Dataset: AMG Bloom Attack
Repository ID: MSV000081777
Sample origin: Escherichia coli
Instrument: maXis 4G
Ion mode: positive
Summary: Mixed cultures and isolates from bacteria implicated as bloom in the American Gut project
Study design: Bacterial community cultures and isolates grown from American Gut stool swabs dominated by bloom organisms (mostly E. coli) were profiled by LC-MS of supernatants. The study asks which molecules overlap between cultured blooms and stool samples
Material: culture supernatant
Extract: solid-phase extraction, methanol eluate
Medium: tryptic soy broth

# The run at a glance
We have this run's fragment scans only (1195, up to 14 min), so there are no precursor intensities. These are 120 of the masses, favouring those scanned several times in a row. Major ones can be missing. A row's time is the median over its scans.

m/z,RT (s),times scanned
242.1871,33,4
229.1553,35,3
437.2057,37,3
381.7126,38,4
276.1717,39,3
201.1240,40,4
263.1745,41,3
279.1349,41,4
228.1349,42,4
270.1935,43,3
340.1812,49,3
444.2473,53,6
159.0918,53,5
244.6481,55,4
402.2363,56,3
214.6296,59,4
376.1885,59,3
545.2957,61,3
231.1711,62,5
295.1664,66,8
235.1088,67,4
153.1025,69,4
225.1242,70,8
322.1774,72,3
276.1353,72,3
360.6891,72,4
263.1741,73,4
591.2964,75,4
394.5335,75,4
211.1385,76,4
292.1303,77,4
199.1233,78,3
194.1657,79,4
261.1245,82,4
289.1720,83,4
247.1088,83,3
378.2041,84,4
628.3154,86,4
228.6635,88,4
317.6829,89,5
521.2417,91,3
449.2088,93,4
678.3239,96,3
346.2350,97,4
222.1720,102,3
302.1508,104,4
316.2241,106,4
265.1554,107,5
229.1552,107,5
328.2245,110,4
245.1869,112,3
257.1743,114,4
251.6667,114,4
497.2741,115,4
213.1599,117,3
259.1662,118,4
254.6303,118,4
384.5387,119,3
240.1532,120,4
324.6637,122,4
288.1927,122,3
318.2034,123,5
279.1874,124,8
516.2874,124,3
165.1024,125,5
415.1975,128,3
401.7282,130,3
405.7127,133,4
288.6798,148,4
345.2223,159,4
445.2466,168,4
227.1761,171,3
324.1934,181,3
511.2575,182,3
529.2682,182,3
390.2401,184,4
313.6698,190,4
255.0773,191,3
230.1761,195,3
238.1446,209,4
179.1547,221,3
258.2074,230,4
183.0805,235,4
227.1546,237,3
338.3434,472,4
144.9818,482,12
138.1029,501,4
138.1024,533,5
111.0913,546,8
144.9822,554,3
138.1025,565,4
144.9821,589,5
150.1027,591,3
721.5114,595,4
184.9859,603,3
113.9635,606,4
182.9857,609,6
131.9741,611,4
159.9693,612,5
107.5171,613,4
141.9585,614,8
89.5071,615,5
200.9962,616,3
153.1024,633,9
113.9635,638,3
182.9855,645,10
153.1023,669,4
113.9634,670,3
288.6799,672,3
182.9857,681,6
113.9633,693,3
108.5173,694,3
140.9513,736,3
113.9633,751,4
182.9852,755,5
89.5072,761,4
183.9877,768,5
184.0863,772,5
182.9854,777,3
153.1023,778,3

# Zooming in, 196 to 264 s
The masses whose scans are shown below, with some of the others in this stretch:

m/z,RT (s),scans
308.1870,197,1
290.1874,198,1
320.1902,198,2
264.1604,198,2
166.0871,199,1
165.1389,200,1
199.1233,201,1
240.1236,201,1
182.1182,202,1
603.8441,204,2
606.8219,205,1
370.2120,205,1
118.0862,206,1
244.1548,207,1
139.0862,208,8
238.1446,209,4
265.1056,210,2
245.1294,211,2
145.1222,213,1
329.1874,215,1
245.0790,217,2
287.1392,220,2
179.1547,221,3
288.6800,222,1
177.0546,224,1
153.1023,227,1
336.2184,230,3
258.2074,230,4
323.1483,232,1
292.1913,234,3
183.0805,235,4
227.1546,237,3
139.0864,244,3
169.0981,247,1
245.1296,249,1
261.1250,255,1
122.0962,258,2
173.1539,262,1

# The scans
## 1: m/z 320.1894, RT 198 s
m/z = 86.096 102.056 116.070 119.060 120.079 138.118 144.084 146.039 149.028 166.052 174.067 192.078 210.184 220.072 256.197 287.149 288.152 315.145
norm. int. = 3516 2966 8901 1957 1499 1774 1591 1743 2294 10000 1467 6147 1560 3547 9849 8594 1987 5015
Assigned product ions: 166.052 C5H12NO3S+, 116.070 C5H10NO2+, 102.056 C4H8NO2+, 86.096 C5H12N+. Ion C15H30NO4S+, likely [M+H]+ of C15H29NO4S; structure open.

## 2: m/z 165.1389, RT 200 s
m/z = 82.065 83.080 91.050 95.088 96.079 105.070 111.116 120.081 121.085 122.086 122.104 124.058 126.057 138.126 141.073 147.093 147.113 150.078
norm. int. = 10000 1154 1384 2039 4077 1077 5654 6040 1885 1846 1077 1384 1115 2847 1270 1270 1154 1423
Assigned product ions: 138.126 C9H16N+, 120.081 C8H10N+, 111.116 C8H15+, 105.070 C8H9+, 96.079 C6H10N+, 82.065 C5H8N+. Ion C10H17N2+, likely [M+H]+ of C10H16N2; structure open.
Structure candidates for C10H16N2 [M+H]+, most likely first: 2-ethynyl-1,2,3,4,4a,5,6,7,8,8a-decahydro-1,5-naphthyridine, C#CC1CCC2NCCCC2N1, p=14% | CC(C)C1=CC(C#N)N(C)CC1, p=6% | 2-(dimethylamino)octa-4,7-dienenitrile, C=CCC=CCC(C#N)N(C)C, p=4% | 2-(5-ethyl-3,6-dihydro-2H-pyridin-1-yl)propanenitrile, CCC1=CCCN(C(C)C#N)C1, p=4% | none of these, p=72%

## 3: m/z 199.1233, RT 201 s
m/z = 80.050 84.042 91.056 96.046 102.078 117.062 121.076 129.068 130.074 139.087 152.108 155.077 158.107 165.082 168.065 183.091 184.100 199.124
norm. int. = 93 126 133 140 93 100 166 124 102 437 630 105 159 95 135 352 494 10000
Fragment formulas: 183.091 C12H11N2+, 121.076 C7H9N2+, 91.056 C7H7+, 80.050 C5H6N+. Tentative composition C13H15N2+.

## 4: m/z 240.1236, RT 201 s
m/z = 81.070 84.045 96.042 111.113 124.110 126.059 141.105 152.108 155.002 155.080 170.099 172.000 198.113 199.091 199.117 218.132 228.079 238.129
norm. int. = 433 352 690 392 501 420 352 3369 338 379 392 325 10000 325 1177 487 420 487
Ion C12H18NO4+, likely [M+H]+ of C12H17NO4; structure open. A better scan would help confirm this.

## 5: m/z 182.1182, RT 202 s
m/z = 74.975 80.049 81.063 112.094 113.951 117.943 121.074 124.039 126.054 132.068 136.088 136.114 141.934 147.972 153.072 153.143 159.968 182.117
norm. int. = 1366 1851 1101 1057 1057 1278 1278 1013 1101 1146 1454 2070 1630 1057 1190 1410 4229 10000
Peaks explained: 126.054 C6H8NO2+, 124.039 C6H6NO2+, 80.049 C5H6N+. Tentative composition C10H16NO2+.

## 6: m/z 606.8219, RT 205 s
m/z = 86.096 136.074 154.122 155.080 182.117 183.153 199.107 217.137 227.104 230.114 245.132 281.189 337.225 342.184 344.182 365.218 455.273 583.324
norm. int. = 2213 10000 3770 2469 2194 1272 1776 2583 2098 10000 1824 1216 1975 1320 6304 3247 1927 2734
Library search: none. No formula scored well. By mass alone: 86.096 C5H12N+. Often a marker: 86.096 (leucine or isoleucine immonium); isomers are possible.

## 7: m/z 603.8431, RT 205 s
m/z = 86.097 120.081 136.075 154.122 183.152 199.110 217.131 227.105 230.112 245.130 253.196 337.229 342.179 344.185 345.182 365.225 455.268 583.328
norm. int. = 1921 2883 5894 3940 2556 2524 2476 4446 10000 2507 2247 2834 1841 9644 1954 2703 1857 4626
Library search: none. No formula scored well. By mass alone: 120.081 C8H10N+, 86.097 C5H12N+. Often a marker: 120.081 (phenylalanine immonium), 86.097 (leucine or isoleucine immonium); isomers are possible.

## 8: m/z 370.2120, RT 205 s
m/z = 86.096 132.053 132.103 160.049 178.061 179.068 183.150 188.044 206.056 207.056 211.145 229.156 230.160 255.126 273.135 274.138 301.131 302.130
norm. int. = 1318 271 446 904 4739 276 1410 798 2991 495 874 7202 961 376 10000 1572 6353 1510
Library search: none. Candidate ion formulas, none certain: C21H28N3O3+ 0.41. By mass alone: 86.096 C5H12N+.

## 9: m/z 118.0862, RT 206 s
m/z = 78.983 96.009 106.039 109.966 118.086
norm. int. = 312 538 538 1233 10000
Tentative composition C5H12NO2+.

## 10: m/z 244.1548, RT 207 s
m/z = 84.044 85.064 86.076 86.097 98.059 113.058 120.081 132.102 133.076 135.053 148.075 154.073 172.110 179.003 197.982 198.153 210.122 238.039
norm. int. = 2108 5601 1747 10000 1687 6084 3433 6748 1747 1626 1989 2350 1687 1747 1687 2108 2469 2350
Assigned ions: 148.075 C9H10NO+, 132.102 C6H14NO2+, 120.081 C8H10N+, 86.097 C5H12N+, 85.064 C5H9O+, 84.044 C4H6NO+. Tentative composition C12H22NO4+.

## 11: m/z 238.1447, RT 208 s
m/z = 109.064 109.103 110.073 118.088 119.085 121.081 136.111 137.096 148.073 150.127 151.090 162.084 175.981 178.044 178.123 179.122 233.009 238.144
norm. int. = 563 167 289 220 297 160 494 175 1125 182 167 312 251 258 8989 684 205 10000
Assigned product ions: 178.123 C11H16NO+, 136.111 C9H14N+, 109.064 C7H9O+. Ion C13H20NO3+, likely [M+H]+ of C13H19NO3; structure open.

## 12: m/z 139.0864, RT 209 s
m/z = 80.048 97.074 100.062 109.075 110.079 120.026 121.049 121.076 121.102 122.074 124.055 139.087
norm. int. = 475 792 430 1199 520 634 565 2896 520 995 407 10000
Fragments: 121.076 C7H9N2+, 109.075 C6H9N2+, 80.048 C5H6N+. Ion C7H11N2O+, likely [M+H]+ of C7H10N2O; structure open.
Structure candidates for C7H10N2O [M+H]+, most likely first: 1-(5-methylidene-1,2-dihydropyrazol-3-yl)propan-2-one, C=C1C=C(CC(C)=O)NN1, p=28% | (5-cyclopropyl-1H-imidazol-2-yl)methanol, OCc1ncc(C2CC2)[nH]1, p=12% | CCc1cncc(CO)n1 (in silico), p=4% | none of these, p=56%

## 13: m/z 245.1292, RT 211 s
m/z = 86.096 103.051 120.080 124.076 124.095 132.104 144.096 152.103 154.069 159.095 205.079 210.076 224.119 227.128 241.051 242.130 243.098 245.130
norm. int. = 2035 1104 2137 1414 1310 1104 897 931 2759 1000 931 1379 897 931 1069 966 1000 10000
Composition C14H17N2O2+; not identified further. A better scan would help confirm this.

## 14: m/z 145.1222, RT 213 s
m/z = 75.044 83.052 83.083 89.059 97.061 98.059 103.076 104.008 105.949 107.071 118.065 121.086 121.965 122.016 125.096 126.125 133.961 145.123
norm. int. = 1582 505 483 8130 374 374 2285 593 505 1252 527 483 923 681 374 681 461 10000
Ion C8H17O2+, likely [M+H]+ of C8H16O2; structure open. A better scan would help confirm this.
Structure candidates for C8H16O2 [M+H]+, most likely first: octanoate, CCCCCCCC(=O)O, p=35% | Hexyl acetate, CCCCCCOC(C)=O, p=7% | Methyl heptanoate, CCCCCCC(=O)OC, p=5% | none of these, p=53%

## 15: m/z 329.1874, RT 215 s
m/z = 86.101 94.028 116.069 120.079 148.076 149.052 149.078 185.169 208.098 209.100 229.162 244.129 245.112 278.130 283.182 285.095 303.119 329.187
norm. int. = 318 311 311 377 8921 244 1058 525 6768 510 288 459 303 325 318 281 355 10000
Peaks explained: 208.098 C11H14NO3+, 148.076 C9H10NO+, 120.079 C8H10N+. Tentative composition C19H25N2O3+.

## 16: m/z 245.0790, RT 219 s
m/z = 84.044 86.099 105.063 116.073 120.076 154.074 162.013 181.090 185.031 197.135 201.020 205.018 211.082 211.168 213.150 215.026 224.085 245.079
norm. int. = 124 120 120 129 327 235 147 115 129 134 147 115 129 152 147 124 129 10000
Composition C12H14NaO4+; not identified further. This ion alone may not settle the call.

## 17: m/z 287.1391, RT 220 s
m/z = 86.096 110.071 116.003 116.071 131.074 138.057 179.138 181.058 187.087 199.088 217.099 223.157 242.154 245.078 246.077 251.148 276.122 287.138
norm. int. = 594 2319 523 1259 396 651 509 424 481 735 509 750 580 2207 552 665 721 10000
Fragments: 217.099 C12H13N2O2+, 199.088 C12H11N2O+, 187.087 C11H11N2O+, 116.071 C5H10NO2+, 86.096 C5H12N+. Tentative composition C16H19N2O3+.

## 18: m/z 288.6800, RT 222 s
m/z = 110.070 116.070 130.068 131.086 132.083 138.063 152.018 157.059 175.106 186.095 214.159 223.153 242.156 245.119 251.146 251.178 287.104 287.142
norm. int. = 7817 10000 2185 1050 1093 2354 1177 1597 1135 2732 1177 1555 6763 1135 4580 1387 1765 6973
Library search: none. No formula scored well.

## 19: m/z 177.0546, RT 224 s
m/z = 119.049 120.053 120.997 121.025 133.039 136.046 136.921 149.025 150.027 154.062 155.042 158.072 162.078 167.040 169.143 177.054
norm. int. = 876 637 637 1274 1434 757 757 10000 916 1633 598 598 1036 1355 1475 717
Composition C10H9O3+; not identified further. A better scan would help confirm this. Much of the strong signal is not assigned to this ion.

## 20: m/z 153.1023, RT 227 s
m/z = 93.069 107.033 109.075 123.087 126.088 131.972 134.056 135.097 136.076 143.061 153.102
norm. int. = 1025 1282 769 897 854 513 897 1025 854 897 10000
Composition C8H13N2O+; not identified further. A better scan would help confirm this.

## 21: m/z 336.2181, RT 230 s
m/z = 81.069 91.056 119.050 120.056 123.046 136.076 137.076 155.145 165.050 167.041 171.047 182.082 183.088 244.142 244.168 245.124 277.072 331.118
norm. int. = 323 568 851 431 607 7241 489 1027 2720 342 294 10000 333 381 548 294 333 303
Assigned product ions: 244.168 C16H22NO+, 182.082 C9H12NO3+, 136.076 C8H10NO+, 119.050 C8H7O+. [M+H]+ of C19H29NO4, probably C10:0 N-Acyl Tyrosine, CCCCCCCCCC(=O)NC(Cc1ccc(O)cc1)C(=O)O. Class: Carboxylic acids and derivatives.
Structure candidates for C19H29NO4 [M+H]+, most likely first: C10:0 N-Acyl Tyrosine, CCCCCCCCCC(=O)NC(Cc1ccc(O)cc1)C(=O)O, p=74% | none of these, p=26%

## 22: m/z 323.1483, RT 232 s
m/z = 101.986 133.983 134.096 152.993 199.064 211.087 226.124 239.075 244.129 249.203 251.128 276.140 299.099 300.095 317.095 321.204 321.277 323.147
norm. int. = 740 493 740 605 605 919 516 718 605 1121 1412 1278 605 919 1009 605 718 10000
Tentative composition C15H24NaO6+. This ion alone may not settle the call.

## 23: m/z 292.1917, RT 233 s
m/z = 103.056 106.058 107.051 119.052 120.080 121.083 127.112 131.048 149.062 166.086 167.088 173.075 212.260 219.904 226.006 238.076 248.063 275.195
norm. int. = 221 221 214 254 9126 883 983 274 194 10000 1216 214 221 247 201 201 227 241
Assigned product ions: 166.086 C9H12NO2+, 127.112 C8H15O+, 120.080 C8H10N+. [M+H]+ of C17H25NO3; best candidate, uncertain: Phe-C8:0, CCCCCCCC(=O)NC(Cc1ccccc1)C(=O)O. Class: Carboxylic acids and derivatives.
Structure candidates for C17H25NO3 [M+H]+, most likely first: Phe-C8:0, CCCCCCCC(=O)NC(Cc1ccccc1)C(=O)O, p=69% | none of these, p=31%

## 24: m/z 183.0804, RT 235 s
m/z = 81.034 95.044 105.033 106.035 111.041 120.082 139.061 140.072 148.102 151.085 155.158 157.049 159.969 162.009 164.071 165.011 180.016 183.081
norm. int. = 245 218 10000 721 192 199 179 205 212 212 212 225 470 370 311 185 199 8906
[M+H]+ of C13H10O; best candidate, uncertain: Benzophenone, O=C(c1ccccc1)c1ccccc1. Class: Benzene and substituted derivatives. A better scan would help confirm this.
Structure candidates for C13H10O [M+H]+, most likely first: Benzophenone, O=C(c1ccccc1)c1ccccc1, p=70% | 1-phenylhepta-3,5-diyn-1-one, CC#CC#CCC(=O)c1ccccc1, p=6% | 2-cyclopenta-2,4-dien-1-ylidene-1-phenylethanone, O=C(C=C1C=CC=C1)c1ccccc1, p=4% | C=C1C=CC=C1C(=O)c1ccccc1 (in silico), p=3% | none of these, p=17%

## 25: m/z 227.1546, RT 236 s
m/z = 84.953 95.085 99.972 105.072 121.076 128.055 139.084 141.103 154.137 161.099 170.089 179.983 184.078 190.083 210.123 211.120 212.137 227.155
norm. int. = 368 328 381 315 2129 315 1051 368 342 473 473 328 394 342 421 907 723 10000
Fragments: 121.076 C7H9N2+, 95.085 C7H11+. Tentative composition C15H19N2+.

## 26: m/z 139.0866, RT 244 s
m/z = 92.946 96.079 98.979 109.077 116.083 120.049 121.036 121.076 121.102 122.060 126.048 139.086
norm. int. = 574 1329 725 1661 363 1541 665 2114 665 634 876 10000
Ion C7H11N2O+, likely [M+H]+ of C7H10N2O; structure open.

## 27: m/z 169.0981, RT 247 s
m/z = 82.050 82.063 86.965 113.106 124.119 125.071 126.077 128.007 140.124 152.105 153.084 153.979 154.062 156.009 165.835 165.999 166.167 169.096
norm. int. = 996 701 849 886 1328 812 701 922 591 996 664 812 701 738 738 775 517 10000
Tentative composition C8H13N2O2+. A better scan would help confirm this.

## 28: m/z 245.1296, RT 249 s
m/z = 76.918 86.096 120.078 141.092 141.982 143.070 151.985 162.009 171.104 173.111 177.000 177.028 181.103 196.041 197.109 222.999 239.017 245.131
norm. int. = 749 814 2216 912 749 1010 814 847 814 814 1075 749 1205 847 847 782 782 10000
Composition C14H17N2O2+; not identified further. A better scan would help confirm this.

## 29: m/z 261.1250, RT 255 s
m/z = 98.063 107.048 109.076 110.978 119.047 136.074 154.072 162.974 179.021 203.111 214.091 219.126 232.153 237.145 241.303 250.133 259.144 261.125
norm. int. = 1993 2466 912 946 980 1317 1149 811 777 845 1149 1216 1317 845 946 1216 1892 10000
Fragment formulas: 119.047 C3H7N2O3+, 109.076 C6H9N2+, 107.048 C7H7O+. Tentatively cyclo(tyrosyl-prolyl), O=C1NC(Cc2ccc(O)cc2)C(=O)N2CCCC12 or a related isomer (C14H16N2O3, [M+H]+).

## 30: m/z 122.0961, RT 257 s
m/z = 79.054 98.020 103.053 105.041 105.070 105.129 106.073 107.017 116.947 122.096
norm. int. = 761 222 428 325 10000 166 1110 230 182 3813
Composition C8H12N+; not identified further. Class: Benzene and substituted derivatives. A better scan would help confirm this.

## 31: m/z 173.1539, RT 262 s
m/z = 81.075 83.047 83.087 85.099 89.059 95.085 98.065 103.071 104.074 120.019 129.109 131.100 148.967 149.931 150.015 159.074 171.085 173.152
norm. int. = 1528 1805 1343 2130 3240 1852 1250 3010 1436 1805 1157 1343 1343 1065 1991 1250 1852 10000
Composition C10H21O2+; not identified further. Much of the strong signal is not assigned to this ion.

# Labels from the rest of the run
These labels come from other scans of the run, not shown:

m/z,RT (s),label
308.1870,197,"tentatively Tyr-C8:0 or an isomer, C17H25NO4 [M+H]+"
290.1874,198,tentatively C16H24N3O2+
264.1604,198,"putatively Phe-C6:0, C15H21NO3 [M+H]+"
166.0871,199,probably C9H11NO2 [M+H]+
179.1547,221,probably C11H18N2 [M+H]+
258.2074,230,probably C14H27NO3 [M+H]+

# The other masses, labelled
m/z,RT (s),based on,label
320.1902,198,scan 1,probably C15H29NO4S [M+H]+
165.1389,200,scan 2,probably C10H16N2 [M+H]+
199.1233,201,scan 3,tentatively C13H15N2+
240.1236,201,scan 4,probably C12H17NO4 [M+H]+
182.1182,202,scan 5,tentatively C10H16NO2+
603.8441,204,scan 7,unknown
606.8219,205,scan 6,unknown
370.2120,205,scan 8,unknown
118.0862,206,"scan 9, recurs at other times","tentatively C5H12NO2+ (perhaps background, or a peak's tail)"
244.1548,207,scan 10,tentatively C12H22NO4+
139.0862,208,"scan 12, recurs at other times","probably C7H10N2O [M+H]+ (perhaps background, or a peak's tail)"
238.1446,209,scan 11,probably C13H19NO3 [M+H]+
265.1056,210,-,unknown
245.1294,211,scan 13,probably C14H17N2O2+
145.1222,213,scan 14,probably C8H16O2 [M+H]+
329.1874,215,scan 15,tentatively C19H25N2O3+
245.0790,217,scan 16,probably C12H14NaO4+
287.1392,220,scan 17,tentatively C16H19N2O3+
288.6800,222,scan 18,unknown
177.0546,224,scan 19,probably C10H9O3+ (the spectrum may be mixed)
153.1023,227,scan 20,probably C8H13N2O+
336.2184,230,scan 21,"likely C10:0 N-Acyl Tyrosine, C19H29NO4 [M+H]+"
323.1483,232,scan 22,tentatively C15H24NaO6+
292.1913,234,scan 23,"tentatively Phe-C8:0, C17H25NO3 [M+H]+"
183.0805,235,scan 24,"tentatively Benzophenone, C13H10O [M+H]+, usually a lab contaminant"
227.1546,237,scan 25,tentatively C15H19N2+
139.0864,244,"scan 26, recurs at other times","probably C7H10N2O [M+H]+ (perhaps background, or a peak's tail)"
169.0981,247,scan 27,tentatively C8H13N2O2+
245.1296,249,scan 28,probably C14H17N2O2+
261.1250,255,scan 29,"tentatively cyclo(tyrosyl-prolyl) or an isomer, C14H16N2O3 [M+H]+"
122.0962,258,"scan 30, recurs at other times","probably C8H12N+ (perhaps background, or a peak's tail)"
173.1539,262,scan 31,probably C10H21O2+ (the spectrum may be mixed)